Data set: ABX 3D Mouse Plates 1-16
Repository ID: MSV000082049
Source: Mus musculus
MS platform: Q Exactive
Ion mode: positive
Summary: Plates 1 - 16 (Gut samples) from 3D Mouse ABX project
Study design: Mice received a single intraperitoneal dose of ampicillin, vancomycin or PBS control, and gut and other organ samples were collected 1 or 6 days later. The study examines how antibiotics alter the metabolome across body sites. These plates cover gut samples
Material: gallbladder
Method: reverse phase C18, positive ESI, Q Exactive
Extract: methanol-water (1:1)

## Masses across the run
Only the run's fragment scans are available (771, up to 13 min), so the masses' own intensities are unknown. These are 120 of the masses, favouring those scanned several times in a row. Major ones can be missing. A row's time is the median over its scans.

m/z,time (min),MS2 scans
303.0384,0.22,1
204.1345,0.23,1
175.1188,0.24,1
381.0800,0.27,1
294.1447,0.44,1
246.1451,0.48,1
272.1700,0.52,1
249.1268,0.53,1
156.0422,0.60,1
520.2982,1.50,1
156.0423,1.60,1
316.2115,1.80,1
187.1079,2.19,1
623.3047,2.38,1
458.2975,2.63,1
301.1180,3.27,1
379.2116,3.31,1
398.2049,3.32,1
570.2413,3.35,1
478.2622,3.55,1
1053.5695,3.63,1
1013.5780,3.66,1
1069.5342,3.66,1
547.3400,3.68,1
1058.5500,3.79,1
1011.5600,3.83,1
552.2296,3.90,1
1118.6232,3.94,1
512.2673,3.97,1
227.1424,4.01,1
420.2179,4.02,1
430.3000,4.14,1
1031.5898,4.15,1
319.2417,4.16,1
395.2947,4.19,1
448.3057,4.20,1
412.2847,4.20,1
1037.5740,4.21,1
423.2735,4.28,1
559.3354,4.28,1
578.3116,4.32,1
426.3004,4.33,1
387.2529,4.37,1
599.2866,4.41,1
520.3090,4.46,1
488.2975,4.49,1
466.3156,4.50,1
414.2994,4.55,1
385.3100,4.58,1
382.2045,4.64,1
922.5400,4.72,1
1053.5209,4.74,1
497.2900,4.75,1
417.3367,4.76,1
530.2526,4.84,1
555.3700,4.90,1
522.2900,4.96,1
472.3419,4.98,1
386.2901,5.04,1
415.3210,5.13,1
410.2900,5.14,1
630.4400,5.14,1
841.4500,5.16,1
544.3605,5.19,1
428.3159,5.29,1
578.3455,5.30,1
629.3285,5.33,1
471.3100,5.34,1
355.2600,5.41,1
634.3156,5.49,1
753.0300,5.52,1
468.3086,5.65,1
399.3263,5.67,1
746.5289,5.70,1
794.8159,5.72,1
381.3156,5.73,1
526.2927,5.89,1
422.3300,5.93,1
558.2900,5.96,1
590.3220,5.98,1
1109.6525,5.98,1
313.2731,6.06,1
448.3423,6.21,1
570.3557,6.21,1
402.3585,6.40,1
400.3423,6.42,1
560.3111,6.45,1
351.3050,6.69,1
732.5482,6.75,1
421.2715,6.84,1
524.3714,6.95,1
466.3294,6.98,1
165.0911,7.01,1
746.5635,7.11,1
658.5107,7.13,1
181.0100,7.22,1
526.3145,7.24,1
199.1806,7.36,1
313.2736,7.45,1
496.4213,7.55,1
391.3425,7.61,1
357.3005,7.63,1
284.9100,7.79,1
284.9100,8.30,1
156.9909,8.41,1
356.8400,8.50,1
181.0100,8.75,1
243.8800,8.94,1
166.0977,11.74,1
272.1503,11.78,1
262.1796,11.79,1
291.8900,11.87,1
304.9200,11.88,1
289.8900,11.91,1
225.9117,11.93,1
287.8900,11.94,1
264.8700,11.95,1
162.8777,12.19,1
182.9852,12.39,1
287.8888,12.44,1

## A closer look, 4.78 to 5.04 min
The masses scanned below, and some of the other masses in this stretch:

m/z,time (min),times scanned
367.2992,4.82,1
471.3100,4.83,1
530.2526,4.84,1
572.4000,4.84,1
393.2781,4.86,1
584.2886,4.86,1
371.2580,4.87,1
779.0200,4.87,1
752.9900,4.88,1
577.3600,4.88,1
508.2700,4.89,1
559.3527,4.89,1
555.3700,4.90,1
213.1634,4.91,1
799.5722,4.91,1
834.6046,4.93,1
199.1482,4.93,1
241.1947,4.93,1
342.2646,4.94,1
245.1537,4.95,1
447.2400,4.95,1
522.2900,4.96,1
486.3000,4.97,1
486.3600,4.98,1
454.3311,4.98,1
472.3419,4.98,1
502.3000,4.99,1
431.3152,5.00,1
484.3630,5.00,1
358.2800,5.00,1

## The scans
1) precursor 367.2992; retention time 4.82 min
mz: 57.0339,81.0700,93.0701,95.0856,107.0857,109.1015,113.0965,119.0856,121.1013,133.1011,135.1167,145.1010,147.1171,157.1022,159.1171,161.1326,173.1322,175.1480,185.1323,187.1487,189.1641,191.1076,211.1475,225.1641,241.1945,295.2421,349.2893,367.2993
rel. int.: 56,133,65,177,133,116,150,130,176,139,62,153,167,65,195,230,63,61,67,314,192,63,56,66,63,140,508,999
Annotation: Peaks explained: 349.2893 C26H37+, 187.1487 C14H19+, 161.1326 C12H17+, 159.1171 C12H15+. Ion formula C26H39O+; adduct and structure open. Estimated probability 0.97. Likely class: Steroids and steroid derivatives.
Possible structures for C26H42O3 [M+H-2H2O]+ (probability): CCC(=O)CCC(C)C1CCC2C3C(O)C=C4CC(O)CCC4(C)C3CCC12C (in silico), p=11% | CC12CCC(O)CC1=CCC1C2CCC2(C)C(CCCC3(O)CCOC3)CCC12, p=5% | C=CC(=O)CCC(C)C1CCC2C3CC(O)C4CC(O)CCC4(C)C3CCC12C (in silico), p=3% | none of these, p=81%

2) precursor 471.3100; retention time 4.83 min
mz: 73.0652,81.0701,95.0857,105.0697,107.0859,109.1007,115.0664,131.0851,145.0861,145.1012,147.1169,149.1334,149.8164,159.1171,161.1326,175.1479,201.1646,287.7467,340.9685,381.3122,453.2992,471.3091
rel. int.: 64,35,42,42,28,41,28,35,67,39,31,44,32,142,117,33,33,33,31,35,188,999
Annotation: Ion formula probably C29H43O5+. Estimated probability 0.71.

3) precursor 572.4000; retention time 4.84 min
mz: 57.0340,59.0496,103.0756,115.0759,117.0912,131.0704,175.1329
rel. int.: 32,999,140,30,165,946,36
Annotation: Peaks explained: 131.0704 C6H11O3+, 117.0912 C6H13O2+, 103.0756 C5H11O2+, 59.0496 C3H7O+. Ion C27H58NO11+, likely [M+NH4]+ of C27H54O11; structure open. Estimated probability 0.99.
Possible structures for C27H54O11 [M+NH4]+ (probability): CC(O)COC(C)COC(C)COC(C)COC(C)COC(C)COC(C)COC(C)COC(C)C(=O)O (in silico), p=10% | CC(O)COC(C)COC(C)COC(C)C(=O)OC(C)COC(C)COC(C)COC(C)COC(C)CO, p=8% | CC(O)COC(C)COC(C)COC(C)COC(C)COC(C)COC(C)COC(C)COCCC(=O)O, p=7% | none of these, p=75%

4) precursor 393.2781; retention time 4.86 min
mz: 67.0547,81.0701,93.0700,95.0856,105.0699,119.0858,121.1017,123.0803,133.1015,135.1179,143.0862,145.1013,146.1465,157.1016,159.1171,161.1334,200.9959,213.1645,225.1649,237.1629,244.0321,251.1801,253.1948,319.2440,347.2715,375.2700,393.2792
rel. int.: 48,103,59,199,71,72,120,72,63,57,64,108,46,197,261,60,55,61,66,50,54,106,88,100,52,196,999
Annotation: Ion formula C27H37O2+; adduct and structure open. Estimated probability 0.95.

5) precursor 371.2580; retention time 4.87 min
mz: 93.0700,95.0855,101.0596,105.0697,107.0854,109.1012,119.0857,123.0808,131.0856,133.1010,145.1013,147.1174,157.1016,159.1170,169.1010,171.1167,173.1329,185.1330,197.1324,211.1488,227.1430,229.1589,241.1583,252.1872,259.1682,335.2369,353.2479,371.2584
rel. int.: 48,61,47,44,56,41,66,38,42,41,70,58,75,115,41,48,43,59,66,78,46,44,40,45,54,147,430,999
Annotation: Ion formula C24H35O3+; adduct and structure open. Estimated probability 1.00. Likely class: Steroids and steroid derivatives.

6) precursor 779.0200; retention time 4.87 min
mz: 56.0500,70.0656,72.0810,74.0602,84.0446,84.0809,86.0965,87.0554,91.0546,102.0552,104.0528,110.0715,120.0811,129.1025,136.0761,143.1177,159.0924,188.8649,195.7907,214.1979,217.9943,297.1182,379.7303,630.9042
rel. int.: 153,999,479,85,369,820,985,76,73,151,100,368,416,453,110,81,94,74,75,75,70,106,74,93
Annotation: Small ions: 129.1025 C6H13N2O+, 86.0965 C5H12N+, 84.0809 C5H10N+, 72.0810 C4H10N+, 70.0656 C4H8N+. Often a marker: 86.0965 (leucine or isoleucine immonium), 84.0809 (lysine or pipecolate immonium), 70.0656 (proline immonium); isomers are possible.

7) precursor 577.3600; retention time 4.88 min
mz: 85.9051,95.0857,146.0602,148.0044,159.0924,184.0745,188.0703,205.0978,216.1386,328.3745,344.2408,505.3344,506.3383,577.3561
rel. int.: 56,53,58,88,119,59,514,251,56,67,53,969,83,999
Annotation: Small ions: 159.0924 C10H11N2+, 95.0857 C7H11+.

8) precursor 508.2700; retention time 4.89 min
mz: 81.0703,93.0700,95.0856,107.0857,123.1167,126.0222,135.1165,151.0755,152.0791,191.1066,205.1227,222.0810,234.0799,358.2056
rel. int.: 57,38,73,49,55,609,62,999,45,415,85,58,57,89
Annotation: Small ions: 135.1165 C10H15+, 123.1167 C9H15+, 95.0856 C7H11+, 81.0703 C6H9+.

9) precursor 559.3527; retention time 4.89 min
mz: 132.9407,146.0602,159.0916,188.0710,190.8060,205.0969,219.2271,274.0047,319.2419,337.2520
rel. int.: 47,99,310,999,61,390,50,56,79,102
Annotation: Level 4: C35H47N2O4+.

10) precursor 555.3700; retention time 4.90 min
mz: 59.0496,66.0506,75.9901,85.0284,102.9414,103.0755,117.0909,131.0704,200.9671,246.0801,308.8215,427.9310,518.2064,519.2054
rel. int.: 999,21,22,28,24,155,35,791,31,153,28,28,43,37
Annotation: Small ions: 131.0704 C6H11O3+, 103.0755 C5H11O2+, 59.0496 C3H7O+.

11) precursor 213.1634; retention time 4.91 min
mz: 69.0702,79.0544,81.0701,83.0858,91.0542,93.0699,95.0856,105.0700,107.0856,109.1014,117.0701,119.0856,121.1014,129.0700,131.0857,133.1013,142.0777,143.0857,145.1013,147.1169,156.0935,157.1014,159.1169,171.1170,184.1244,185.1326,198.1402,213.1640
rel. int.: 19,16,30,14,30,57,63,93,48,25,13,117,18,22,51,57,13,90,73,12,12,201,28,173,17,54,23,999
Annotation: Fragment formulas: 171.1170 C13H15+, 157.1014 C12H13+. Ion formula C16H21+; adduct and structure open. Estimated probability 1.00.

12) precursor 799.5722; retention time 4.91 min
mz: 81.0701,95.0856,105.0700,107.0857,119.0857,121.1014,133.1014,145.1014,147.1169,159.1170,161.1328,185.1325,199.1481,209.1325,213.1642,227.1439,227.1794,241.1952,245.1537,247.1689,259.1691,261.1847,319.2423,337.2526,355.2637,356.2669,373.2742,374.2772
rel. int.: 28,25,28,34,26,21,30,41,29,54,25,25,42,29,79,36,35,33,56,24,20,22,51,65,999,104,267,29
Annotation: Ion formula C48H79O9+; adduct and structure open. Another ion of the same compound would help confirm this. Estimated probability 0.94.

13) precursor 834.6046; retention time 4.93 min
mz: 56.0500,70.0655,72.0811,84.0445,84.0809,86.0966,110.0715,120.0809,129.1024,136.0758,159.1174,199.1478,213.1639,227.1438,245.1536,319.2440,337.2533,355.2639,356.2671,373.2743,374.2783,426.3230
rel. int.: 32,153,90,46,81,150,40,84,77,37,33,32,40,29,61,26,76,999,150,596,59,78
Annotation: Small ions: 120.0809 C8H10N+, 86.0966 C5H12N+, 84.0809 C5H10N+, 72.0811 C4H10N+, 70.0655 C4H8N+. Often a marker: 70.0655 (proline immonium); isomers are possible.

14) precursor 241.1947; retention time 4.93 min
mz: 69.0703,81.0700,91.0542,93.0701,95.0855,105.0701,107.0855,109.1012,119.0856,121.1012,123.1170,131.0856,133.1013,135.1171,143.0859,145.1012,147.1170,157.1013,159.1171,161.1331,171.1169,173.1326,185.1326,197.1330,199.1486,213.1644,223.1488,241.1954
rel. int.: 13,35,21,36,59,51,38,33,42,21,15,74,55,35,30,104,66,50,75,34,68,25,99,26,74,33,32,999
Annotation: Losses from the precursor: C2H4 to 213.1644, C3H6 to 199.1486, C4H8 to 185.1326, C5H8 to 173.1326. Assigned product ions: 185.1326 C14H17+, 159.1171 C12H15+, 145.1012 C11H13+. Ion C18H25+, likely [M+H-2H2O]+ of C18H28O2; structure open. Estimated probability 0.81.
Possible structures (probability): 19 norandrosterone, CC12CCC3C4CCC(O)CC4CCC3C1CCC2=O as [M+H-2H2O]+, p=26% | CC1=C2CCC3C4=C(CCC3C2CC1)CC(O)CC4 as [M+H-H2O]+, p=8% | CC12CCC3C4=C(CCCC4)CCC3C1CCC2=O as [M+H-H2O]+, p=3% | none of these, p=63%

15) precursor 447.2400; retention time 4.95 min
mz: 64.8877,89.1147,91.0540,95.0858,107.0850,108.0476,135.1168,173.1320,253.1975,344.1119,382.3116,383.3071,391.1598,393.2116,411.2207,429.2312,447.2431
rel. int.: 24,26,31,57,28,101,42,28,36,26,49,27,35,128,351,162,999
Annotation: Losses from the precursor: H2O to 429.2312. Small ions: 173.1320 C13H17+, 135.1168 C10H15+, 107.0850 C8H11+, 95.0858 C7H11+, 91.0540 C7H7+.

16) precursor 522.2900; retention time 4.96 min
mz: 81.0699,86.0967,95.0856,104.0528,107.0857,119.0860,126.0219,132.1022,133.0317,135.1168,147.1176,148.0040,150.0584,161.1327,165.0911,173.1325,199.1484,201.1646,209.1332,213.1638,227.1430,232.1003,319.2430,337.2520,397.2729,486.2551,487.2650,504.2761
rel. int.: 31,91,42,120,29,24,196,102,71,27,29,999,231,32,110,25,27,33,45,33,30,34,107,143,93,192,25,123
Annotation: Small ions: 132.1022 C6H14NO2+, 86.0967 C5H12N+.

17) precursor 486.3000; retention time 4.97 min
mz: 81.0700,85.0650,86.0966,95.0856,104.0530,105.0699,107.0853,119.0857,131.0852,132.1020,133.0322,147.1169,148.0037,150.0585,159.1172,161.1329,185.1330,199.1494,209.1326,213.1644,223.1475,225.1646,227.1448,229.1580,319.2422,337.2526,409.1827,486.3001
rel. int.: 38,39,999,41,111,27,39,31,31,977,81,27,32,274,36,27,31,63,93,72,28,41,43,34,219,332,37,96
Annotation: Small ions: 132.1020 C6H14NO2+, 86.0966 C5H12N+. Often a marker: 86.0966 (leucine or isoleucine immonium); isomers are possible. Ranked ion formulas (unconfirmed): C24H44N3O5S+, score 0.43.

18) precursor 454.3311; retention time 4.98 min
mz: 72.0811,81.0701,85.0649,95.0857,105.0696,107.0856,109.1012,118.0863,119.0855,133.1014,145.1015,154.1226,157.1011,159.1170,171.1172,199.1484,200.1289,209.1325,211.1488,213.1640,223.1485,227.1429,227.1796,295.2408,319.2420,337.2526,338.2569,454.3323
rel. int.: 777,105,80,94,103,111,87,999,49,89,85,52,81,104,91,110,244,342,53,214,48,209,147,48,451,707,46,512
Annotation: Fragment formulas: 337.2526 C24H33O+, 319.2420 C24H31+, 118.0863 C5H12NO2+. Level 3: related to the [M+H-2H2O]+ ion of Val-DCA, CC(C)C(NC(=O)CCC(C)C1CCC2C3CCC4CC(O)CCC4(C)C3CC(O)C12C)C(=O)O, with -H2 (-2.0157 Da). That gives C29H44NO3+. The link is tentative.

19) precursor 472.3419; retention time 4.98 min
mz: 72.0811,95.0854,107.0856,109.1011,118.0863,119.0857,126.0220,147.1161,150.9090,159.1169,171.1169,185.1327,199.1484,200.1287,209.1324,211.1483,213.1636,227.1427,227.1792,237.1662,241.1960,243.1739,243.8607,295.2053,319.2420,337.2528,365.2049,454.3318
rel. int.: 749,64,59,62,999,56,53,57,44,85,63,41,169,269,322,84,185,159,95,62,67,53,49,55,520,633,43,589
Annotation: Assigned ions: 454.3318 C29H44NO3+, 337.2528 C24H33O+, 209.1324 C16H17+, 200.1287 C10H18NO3+, 118.0863 C5H12NO2+, 72.0811 C4H10N+. Ion formula C29H46NO4+; adduct and structure open. Estimated probability 1.00. Likely class: Steroids and steroid derivatives.

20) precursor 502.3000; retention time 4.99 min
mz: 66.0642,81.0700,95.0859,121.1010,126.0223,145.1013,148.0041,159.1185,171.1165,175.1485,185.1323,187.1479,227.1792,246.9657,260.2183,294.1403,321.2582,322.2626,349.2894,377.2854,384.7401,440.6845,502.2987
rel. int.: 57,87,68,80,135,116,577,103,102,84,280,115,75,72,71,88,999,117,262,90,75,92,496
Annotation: Small ions: 171.1165 C13H15+, 145.1013 C11H13+, 121.1010 C9H13+, 95.0859 C7H11+, 81.0700 C6H9+.

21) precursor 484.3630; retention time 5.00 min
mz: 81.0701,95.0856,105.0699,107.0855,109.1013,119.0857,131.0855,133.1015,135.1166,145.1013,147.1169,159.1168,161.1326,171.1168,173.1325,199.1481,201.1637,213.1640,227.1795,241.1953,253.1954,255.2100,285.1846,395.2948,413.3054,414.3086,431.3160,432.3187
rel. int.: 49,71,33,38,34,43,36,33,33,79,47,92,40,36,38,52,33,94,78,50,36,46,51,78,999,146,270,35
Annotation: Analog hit: trihydroxycholestanoic acid | CC(CCCC(C)C1CCC2C3C(O)CC4CC(O)CCC4(C)C3CC(O)C12C)C(=O)O | [M+NH4]+ | delta +15.9949 | +O. That gives C27H46O6 ([M+NH4]+). Probably an extra oxygen (hydroxylated or oxidized form); the site is not known. The scaffold is a hypothesis.

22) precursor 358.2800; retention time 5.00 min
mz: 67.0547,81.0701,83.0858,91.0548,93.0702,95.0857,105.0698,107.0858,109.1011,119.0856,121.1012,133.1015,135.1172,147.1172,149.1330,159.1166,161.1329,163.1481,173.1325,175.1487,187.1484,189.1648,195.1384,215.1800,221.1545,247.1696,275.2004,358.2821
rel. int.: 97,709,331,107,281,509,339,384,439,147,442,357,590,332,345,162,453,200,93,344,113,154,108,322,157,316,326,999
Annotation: Small ions: 135.1172 C10H15+, 121.1012 C9H13+, 109.1011 C8H13+, 95.0857 C7H11+, 81.0701 C6H9+.

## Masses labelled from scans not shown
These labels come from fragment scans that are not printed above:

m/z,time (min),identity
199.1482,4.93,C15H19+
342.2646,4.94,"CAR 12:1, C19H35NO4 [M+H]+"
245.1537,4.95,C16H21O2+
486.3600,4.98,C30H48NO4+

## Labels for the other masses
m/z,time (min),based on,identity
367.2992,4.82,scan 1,C26H39O+
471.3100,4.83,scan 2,tentatively C29H43O5+
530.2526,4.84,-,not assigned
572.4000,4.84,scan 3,probably C27H54O11 [M+NH4]+
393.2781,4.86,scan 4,C27H37O2+
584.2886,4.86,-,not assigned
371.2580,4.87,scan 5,C24H35O3+
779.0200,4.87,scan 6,not assigned
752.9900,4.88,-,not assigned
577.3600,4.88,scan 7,not assigned
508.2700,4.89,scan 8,not assigned
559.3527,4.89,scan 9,C35H47N2O4+
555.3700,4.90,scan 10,not assigned
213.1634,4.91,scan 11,C16H21+
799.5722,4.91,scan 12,probably C48H79O9+
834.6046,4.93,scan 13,not assigned
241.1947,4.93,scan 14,probably C18H28O2 [M+H-2H2O]+
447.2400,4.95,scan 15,not assigned
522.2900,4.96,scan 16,not assigned
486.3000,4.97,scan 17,not assigned
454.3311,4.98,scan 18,C29H44NO3+
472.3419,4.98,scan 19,C29H46NO4+
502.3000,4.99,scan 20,not assigned
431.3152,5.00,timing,probably [M+H-2H2O]+ of the molecule that gives 484.3630 (C27H46O6)
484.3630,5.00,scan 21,probably C27H46O6 [M+NH4]+
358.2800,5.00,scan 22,not assigned

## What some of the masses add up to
- At 5.00 min, 2 masses probably come from one molecule, C27H46O6: 484.3630 [M+NH4]+ and 431.3152 [M+H-2H2O]+.